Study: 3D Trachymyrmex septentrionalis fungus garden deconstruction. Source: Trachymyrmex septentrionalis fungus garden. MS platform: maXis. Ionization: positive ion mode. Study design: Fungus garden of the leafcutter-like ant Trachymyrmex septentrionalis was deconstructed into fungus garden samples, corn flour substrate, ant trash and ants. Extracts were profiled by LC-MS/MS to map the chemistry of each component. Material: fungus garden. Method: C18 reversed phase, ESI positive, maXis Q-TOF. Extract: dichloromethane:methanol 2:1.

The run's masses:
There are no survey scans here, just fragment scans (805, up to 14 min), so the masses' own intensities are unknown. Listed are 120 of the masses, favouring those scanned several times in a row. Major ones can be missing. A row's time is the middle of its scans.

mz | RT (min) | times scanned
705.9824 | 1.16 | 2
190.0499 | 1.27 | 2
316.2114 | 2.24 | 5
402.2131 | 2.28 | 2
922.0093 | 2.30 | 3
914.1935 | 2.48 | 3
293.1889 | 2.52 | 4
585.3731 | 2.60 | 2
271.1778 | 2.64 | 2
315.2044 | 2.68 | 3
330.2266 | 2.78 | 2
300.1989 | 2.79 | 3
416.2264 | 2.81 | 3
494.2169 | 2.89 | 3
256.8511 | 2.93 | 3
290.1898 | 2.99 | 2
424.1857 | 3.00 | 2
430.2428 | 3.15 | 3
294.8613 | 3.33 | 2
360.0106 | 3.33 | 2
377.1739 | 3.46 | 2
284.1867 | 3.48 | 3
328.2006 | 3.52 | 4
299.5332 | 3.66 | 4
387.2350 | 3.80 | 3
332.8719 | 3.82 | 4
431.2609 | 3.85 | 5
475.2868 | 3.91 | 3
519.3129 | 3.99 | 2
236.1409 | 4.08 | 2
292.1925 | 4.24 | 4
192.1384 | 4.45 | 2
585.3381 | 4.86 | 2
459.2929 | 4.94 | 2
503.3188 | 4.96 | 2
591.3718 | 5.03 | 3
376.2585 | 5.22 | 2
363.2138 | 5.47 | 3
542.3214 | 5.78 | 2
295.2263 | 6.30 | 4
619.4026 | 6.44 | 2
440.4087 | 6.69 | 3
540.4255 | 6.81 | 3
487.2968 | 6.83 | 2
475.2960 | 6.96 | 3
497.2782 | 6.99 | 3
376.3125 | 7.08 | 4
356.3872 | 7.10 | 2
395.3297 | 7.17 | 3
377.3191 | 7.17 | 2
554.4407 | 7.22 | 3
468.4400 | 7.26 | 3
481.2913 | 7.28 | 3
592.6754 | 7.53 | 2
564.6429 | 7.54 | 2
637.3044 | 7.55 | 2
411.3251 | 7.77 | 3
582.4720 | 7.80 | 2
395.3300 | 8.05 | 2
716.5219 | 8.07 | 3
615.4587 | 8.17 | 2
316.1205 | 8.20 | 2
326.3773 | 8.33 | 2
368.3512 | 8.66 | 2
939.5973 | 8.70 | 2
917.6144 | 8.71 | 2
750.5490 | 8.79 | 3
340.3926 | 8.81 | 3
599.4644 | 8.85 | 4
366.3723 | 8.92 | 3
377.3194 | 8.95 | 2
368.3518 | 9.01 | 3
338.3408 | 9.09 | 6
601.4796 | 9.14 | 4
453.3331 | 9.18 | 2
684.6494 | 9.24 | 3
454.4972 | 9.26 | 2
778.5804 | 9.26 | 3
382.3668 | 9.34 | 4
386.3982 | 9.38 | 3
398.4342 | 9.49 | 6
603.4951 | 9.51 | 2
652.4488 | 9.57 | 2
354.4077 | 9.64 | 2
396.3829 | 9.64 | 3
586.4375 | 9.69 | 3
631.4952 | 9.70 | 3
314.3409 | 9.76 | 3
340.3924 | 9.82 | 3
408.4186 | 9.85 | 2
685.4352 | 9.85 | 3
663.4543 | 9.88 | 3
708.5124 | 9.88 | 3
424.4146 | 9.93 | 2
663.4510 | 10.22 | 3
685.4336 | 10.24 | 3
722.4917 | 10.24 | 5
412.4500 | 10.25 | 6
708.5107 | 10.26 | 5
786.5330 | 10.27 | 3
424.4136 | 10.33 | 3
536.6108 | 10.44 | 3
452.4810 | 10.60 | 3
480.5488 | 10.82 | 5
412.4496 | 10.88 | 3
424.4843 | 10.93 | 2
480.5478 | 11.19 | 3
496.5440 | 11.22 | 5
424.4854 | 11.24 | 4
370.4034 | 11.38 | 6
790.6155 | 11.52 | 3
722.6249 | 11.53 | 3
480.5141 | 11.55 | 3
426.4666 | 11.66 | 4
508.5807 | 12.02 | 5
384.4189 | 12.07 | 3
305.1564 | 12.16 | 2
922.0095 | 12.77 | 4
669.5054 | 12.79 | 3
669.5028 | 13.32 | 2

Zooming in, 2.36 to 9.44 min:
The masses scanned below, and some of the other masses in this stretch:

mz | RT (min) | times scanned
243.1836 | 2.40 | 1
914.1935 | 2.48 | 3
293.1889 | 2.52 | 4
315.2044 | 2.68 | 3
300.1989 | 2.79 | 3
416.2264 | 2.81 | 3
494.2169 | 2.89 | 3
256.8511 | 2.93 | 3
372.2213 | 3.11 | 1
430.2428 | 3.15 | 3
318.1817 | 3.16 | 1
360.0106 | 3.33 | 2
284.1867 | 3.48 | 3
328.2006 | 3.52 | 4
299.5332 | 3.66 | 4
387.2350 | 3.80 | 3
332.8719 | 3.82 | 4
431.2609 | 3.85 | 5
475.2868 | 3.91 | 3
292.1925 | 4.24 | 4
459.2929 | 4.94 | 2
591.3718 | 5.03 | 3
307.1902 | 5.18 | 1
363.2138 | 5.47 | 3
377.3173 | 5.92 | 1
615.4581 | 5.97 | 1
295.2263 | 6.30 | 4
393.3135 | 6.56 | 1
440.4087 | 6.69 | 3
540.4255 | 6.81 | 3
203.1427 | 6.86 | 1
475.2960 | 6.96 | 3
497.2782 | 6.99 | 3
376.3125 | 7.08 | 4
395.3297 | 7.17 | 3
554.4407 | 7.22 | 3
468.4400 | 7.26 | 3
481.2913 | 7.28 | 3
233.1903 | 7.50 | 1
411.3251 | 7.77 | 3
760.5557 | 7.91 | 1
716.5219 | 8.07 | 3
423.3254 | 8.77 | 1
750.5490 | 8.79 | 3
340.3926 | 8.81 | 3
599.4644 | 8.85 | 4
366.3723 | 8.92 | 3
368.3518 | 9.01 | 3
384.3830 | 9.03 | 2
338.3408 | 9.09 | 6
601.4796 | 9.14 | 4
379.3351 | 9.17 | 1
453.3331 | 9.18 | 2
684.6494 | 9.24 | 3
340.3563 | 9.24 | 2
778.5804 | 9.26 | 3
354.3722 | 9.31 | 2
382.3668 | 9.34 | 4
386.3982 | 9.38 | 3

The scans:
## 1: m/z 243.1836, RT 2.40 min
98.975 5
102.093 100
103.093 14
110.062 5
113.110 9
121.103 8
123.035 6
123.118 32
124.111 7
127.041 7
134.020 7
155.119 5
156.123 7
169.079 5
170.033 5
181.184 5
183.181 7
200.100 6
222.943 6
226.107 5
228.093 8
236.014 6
Fragments with one fitting formula: 155.119 C8H15N2O+, 123.118 C9H15+. Formula: undetermined. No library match.

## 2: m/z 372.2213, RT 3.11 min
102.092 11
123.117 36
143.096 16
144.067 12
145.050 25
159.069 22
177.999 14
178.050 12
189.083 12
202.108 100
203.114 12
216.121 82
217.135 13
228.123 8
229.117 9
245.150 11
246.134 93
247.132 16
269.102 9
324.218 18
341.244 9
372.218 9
Losses from the precursor: CH4S to 324.218. Fragments with one fitting formula: 144.067 C6H10NO3+, 123.117 C9H15+. Formula: undetermined. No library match.

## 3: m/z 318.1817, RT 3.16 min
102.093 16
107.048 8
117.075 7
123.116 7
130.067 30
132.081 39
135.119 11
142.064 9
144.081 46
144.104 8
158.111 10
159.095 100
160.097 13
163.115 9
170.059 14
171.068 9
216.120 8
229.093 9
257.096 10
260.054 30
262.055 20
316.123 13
C17H24N3O3+; most likely C17H23N3O3 as [M+H]+. No structure assigned. Some main peaks are unassigned, so the spectrum may be mixed.

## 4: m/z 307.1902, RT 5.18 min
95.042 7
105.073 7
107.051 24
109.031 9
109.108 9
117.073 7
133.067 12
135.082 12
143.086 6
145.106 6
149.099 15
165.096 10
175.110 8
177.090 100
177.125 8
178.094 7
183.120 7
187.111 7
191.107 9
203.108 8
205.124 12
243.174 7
The ion is C18H27O4+. A better scan would help confirm this.

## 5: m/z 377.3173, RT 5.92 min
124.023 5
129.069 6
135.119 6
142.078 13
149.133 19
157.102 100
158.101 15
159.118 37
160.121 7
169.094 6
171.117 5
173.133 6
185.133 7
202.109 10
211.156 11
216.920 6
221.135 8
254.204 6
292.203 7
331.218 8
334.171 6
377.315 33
Ion formula probably C28H41+. A better scan would help confirm this. Estimated probability 0.71.
Annotated peaks: 142.078 C11H10+• | 149.133 C11H17+ | 157.102 C12H13+ | 159.118 C12H15+ | 171.117 C13H15+ | 173.133 C13H17+ | 185.133 C14H17+ | 221.135 C17H17+

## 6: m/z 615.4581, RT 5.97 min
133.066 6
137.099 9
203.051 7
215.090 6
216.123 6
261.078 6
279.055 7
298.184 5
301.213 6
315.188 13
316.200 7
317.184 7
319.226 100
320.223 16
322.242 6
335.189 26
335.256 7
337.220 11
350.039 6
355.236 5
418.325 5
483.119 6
The ion is C36H64NaO6+. A better scan would help confirm this. Estimated probability 0.94.
Annotated peaks: 133.066 C9H9O+ | 215.090 C8H16NaO5+ | 301.213 C18H30NaO2+ | 335.256 C19H36NaO3+ | 337.220 C23H29O2+

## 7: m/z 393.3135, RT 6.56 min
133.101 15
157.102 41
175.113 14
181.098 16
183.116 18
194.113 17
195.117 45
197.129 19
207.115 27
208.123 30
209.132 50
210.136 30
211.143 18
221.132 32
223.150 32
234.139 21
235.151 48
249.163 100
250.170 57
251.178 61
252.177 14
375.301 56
The ion is C28H41O+. A better scan would help confirm this.

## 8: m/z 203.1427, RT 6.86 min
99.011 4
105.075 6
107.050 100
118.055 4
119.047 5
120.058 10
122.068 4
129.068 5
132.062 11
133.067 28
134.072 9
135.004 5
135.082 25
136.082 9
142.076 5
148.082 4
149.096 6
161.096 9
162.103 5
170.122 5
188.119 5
C14H19O+; most likely C14H18O as [M+H]+. No structure assigned. Estimated probability 0.74.
Annotated peaks: 107.050 C7H7O+ (C7H12 lost) | 149.096 C10H13O+ (C4H6 lost) | 161.096 C11H13O+ (C3H6 lost)

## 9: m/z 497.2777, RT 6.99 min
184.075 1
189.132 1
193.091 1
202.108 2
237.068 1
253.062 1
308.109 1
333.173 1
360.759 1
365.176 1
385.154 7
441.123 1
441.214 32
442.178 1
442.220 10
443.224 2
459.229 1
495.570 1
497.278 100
Ion formula probably C24H41N4O5S+. A better scan would help confirm this.

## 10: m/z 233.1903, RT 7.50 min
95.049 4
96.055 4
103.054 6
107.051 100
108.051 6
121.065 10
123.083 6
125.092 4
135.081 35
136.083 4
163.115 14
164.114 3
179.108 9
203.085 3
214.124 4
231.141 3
Ion formula probably C16H25O+. This spectrum alone may not be enough to confirm it. Some main peaks are unassigned, so the spectrum may be mixed.

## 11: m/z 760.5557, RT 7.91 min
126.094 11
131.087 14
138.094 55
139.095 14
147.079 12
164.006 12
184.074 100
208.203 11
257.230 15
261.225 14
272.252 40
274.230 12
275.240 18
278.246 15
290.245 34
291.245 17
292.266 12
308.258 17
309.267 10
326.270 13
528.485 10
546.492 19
Fragments with one fitting formula: 131.087 C10H11+. Formula: undetermined. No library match.

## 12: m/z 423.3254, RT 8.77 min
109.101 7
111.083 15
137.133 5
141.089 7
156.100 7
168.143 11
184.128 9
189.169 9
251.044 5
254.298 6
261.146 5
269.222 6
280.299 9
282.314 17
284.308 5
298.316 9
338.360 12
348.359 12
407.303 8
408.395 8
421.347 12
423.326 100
Fragments with one fitting formula: 137.133 C10H17+, 109.101 C8H13+. Formula: undetermined. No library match.

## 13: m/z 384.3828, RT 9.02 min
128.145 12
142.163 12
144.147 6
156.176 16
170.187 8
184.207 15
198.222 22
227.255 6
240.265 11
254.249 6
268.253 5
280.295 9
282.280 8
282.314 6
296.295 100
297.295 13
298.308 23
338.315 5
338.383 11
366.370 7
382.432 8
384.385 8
The ion is C24H50NO2+. Estimated probability 0.98.
Annotated peaks: 156.176 C10H22N+ | 184.207 C12H26N+ | 198.222 C13H28N+ | 254.249 C16H32NO+ | 282.280 C18H36NO+ | 296.295 C19H38NO+ (C5H12O lost) | 384.385 precursor

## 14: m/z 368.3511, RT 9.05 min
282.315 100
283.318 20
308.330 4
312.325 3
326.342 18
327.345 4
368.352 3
The ion is C23H46NO2+. Estimated probability 0.99.
Annotated peaks: 282.315 C19H40N+ (C4H6O2 lost) | 326.342 C21H44NO+ (C2H2O lost) | 368.352 precursor

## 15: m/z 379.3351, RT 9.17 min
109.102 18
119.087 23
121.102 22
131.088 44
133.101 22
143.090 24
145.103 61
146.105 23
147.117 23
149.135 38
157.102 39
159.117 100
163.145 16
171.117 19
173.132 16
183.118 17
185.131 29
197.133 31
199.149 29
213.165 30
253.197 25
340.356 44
The ion is C28H43+. Estimated probability 0.96. Class: Steroids and steroid derivatives.
Annotated peaks: 109.102 C8H13+ | 121.102 C9H13+ | 133.101 C10H13+ | 145.103 C11H13+ | 147.117 C11H15+ | 157.102 C12H13+ | 159.117 C12H15+ | 171.117 C13H15+ | 183.118 C14H15+ | 197.133 C15H17+ | 199.149 C15H19+ | 213.165 C16H21+ | 253.197 C19H25+

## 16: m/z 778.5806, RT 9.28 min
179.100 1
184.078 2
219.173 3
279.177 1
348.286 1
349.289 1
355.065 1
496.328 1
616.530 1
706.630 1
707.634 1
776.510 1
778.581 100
C43H81NNaO9+; most likely C43H81NO9 as [M+Na]+. No structure assigned. A better scan would help confirm this. Estimated probability 0.76.
Annotated peaks: 219.173 C13H24NaO+ | 279.177 C20H23O+ | 348.286 C20H39NNaO2+ | 616.530 C37H71NNaO4+ | 778.581 precursor

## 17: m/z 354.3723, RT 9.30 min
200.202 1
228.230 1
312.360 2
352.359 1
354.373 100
The ion is C23H48NO+. A better scan would help confirm this.

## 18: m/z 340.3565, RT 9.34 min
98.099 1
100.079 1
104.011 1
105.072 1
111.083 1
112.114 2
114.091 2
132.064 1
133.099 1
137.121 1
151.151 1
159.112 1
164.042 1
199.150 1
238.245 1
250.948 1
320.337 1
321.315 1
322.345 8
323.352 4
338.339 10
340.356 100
Ion formula probably C22H46NO+.

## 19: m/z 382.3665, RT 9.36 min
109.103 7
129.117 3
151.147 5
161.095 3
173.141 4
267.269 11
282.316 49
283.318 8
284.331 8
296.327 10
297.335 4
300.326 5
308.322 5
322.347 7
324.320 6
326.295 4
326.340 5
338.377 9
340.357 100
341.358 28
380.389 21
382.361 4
C24H48NO2+; most likely C24H47NO2 as [M+H]+. No structure assigned. Estimated probability 0.89.
Annotated peaks: 267.269 C18H35O+ | 282.316 C19H40N+ | 284.331 C19H42N+ (C5H6O2 lost) | 300.326 C19H42NO+ (C5H6O lost) | 322.347 C22H44N+ (C2H4O2 lost) | 338.377 C23H48N+ (CO2 lost) | 340.357 C22H46NO+ (C2H2O lost)

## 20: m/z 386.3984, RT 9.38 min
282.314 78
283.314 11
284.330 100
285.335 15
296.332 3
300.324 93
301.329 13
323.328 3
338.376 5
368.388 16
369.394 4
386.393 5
Ion formula probably C24H52NO2+. Another ion of the same compound would help confirm this.

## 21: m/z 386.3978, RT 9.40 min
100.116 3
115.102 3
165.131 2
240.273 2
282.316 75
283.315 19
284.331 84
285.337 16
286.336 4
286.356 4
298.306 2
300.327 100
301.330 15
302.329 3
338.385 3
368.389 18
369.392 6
C24H52NO2+; most likely C24H51NO2 as [M+H]+. No structure assigned. Estimated probability 0.72.
Annotated peaks: 282.316 C19H40N+ | 284.331 C19H42N+ | 300.327 C19H42NO+ (C5H10O lost) | 368.389 C24H50NO+ (H2O lost)

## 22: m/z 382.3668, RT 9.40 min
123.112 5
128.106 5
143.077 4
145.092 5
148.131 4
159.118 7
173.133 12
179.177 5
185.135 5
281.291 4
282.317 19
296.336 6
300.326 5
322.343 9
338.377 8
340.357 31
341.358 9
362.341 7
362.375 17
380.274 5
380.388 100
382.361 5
Ion formula probably C24H48NO2+.

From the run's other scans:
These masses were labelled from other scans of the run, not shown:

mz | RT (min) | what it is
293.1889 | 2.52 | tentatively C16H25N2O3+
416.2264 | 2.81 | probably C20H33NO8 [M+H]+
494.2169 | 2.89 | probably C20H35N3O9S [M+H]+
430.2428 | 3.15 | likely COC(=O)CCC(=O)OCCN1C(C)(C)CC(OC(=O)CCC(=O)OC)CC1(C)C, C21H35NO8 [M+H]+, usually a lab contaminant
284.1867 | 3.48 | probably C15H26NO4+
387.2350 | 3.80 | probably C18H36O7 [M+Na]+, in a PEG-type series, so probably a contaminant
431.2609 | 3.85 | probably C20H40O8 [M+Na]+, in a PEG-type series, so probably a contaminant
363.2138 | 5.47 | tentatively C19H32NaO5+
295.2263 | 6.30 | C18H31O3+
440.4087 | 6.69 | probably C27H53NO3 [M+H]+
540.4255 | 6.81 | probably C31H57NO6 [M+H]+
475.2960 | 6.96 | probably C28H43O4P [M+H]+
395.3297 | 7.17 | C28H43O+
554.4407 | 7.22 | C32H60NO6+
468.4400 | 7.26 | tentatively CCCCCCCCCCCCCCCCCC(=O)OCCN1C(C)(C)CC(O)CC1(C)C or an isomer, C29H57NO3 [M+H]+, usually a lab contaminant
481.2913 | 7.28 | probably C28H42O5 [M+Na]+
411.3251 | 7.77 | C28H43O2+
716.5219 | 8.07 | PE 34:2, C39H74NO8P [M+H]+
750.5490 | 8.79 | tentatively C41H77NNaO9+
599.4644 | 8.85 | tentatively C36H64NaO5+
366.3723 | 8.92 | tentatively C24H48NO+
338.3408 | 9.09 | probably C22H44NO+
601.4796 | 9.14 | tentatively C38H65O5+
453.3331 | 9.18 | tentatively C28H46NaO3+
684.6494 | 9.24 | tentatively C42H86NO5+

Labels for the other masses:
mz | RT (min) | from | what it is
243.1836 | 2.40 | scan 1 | unassigned
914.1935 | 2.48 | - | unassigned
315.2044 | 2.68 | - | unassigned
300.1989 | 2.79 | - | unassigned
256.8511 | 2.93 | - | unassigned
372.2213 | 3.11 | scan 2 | unassigned
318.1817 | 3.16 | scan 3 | probably C17H23N3O3 [M+H]+ (the spectrum may be mixed)
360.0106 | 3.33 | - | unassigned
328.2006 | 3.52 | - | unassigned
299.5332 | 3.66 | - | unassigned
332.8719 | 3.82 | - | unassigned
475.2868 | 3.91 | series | likely a PEG-type polymer or detergent, one of a series with steps of C2H4O
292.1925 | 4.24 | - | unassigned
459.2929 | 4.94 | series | likely a PEG-type polymer or detergent, one of a series with steps of C2H4O
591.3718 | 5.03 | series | likely a PEG-type polymer or detergent, one of a series with steps of C2H4O
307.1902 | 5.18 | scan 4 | probably C18H27O4+
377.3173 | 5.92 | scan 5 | tentatively C28H41+
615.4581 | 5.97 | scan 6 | probably C36H64NaO6+
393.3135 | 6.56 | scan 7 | probably C28H41O+
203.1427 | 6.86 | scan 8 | probably C14H18O [M+H]+
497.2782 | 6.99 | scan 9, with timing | tentatively C24H41N4O5S+, though it may just be [M+Na]+ of the molecule that gives 475.2960 (C28H43O4P)
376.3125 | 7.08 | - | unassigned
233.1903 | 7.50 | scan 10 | tentatively C16H25O+ (the spectrum may be mixed)
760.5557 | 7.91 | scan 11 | unassigned
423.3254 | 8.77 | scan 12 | unassigned
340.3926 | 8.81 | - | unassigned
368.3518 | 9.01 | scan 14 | C23H46NO2+
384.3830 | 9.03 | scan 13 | C24H50NO2+
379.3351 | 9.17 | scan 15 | C28H43+
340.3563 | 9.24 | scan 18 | tentatively C22H46NO+
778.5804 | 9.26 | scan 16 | probably C43H81NO9 [M+Na]+
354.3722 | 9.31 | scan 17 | probably C23H48NO+
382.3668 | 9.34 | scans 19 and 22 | probably C24H47NO2 [M+H]+
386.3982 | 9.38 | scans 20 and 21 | probably C24H51NO2 [M+H]+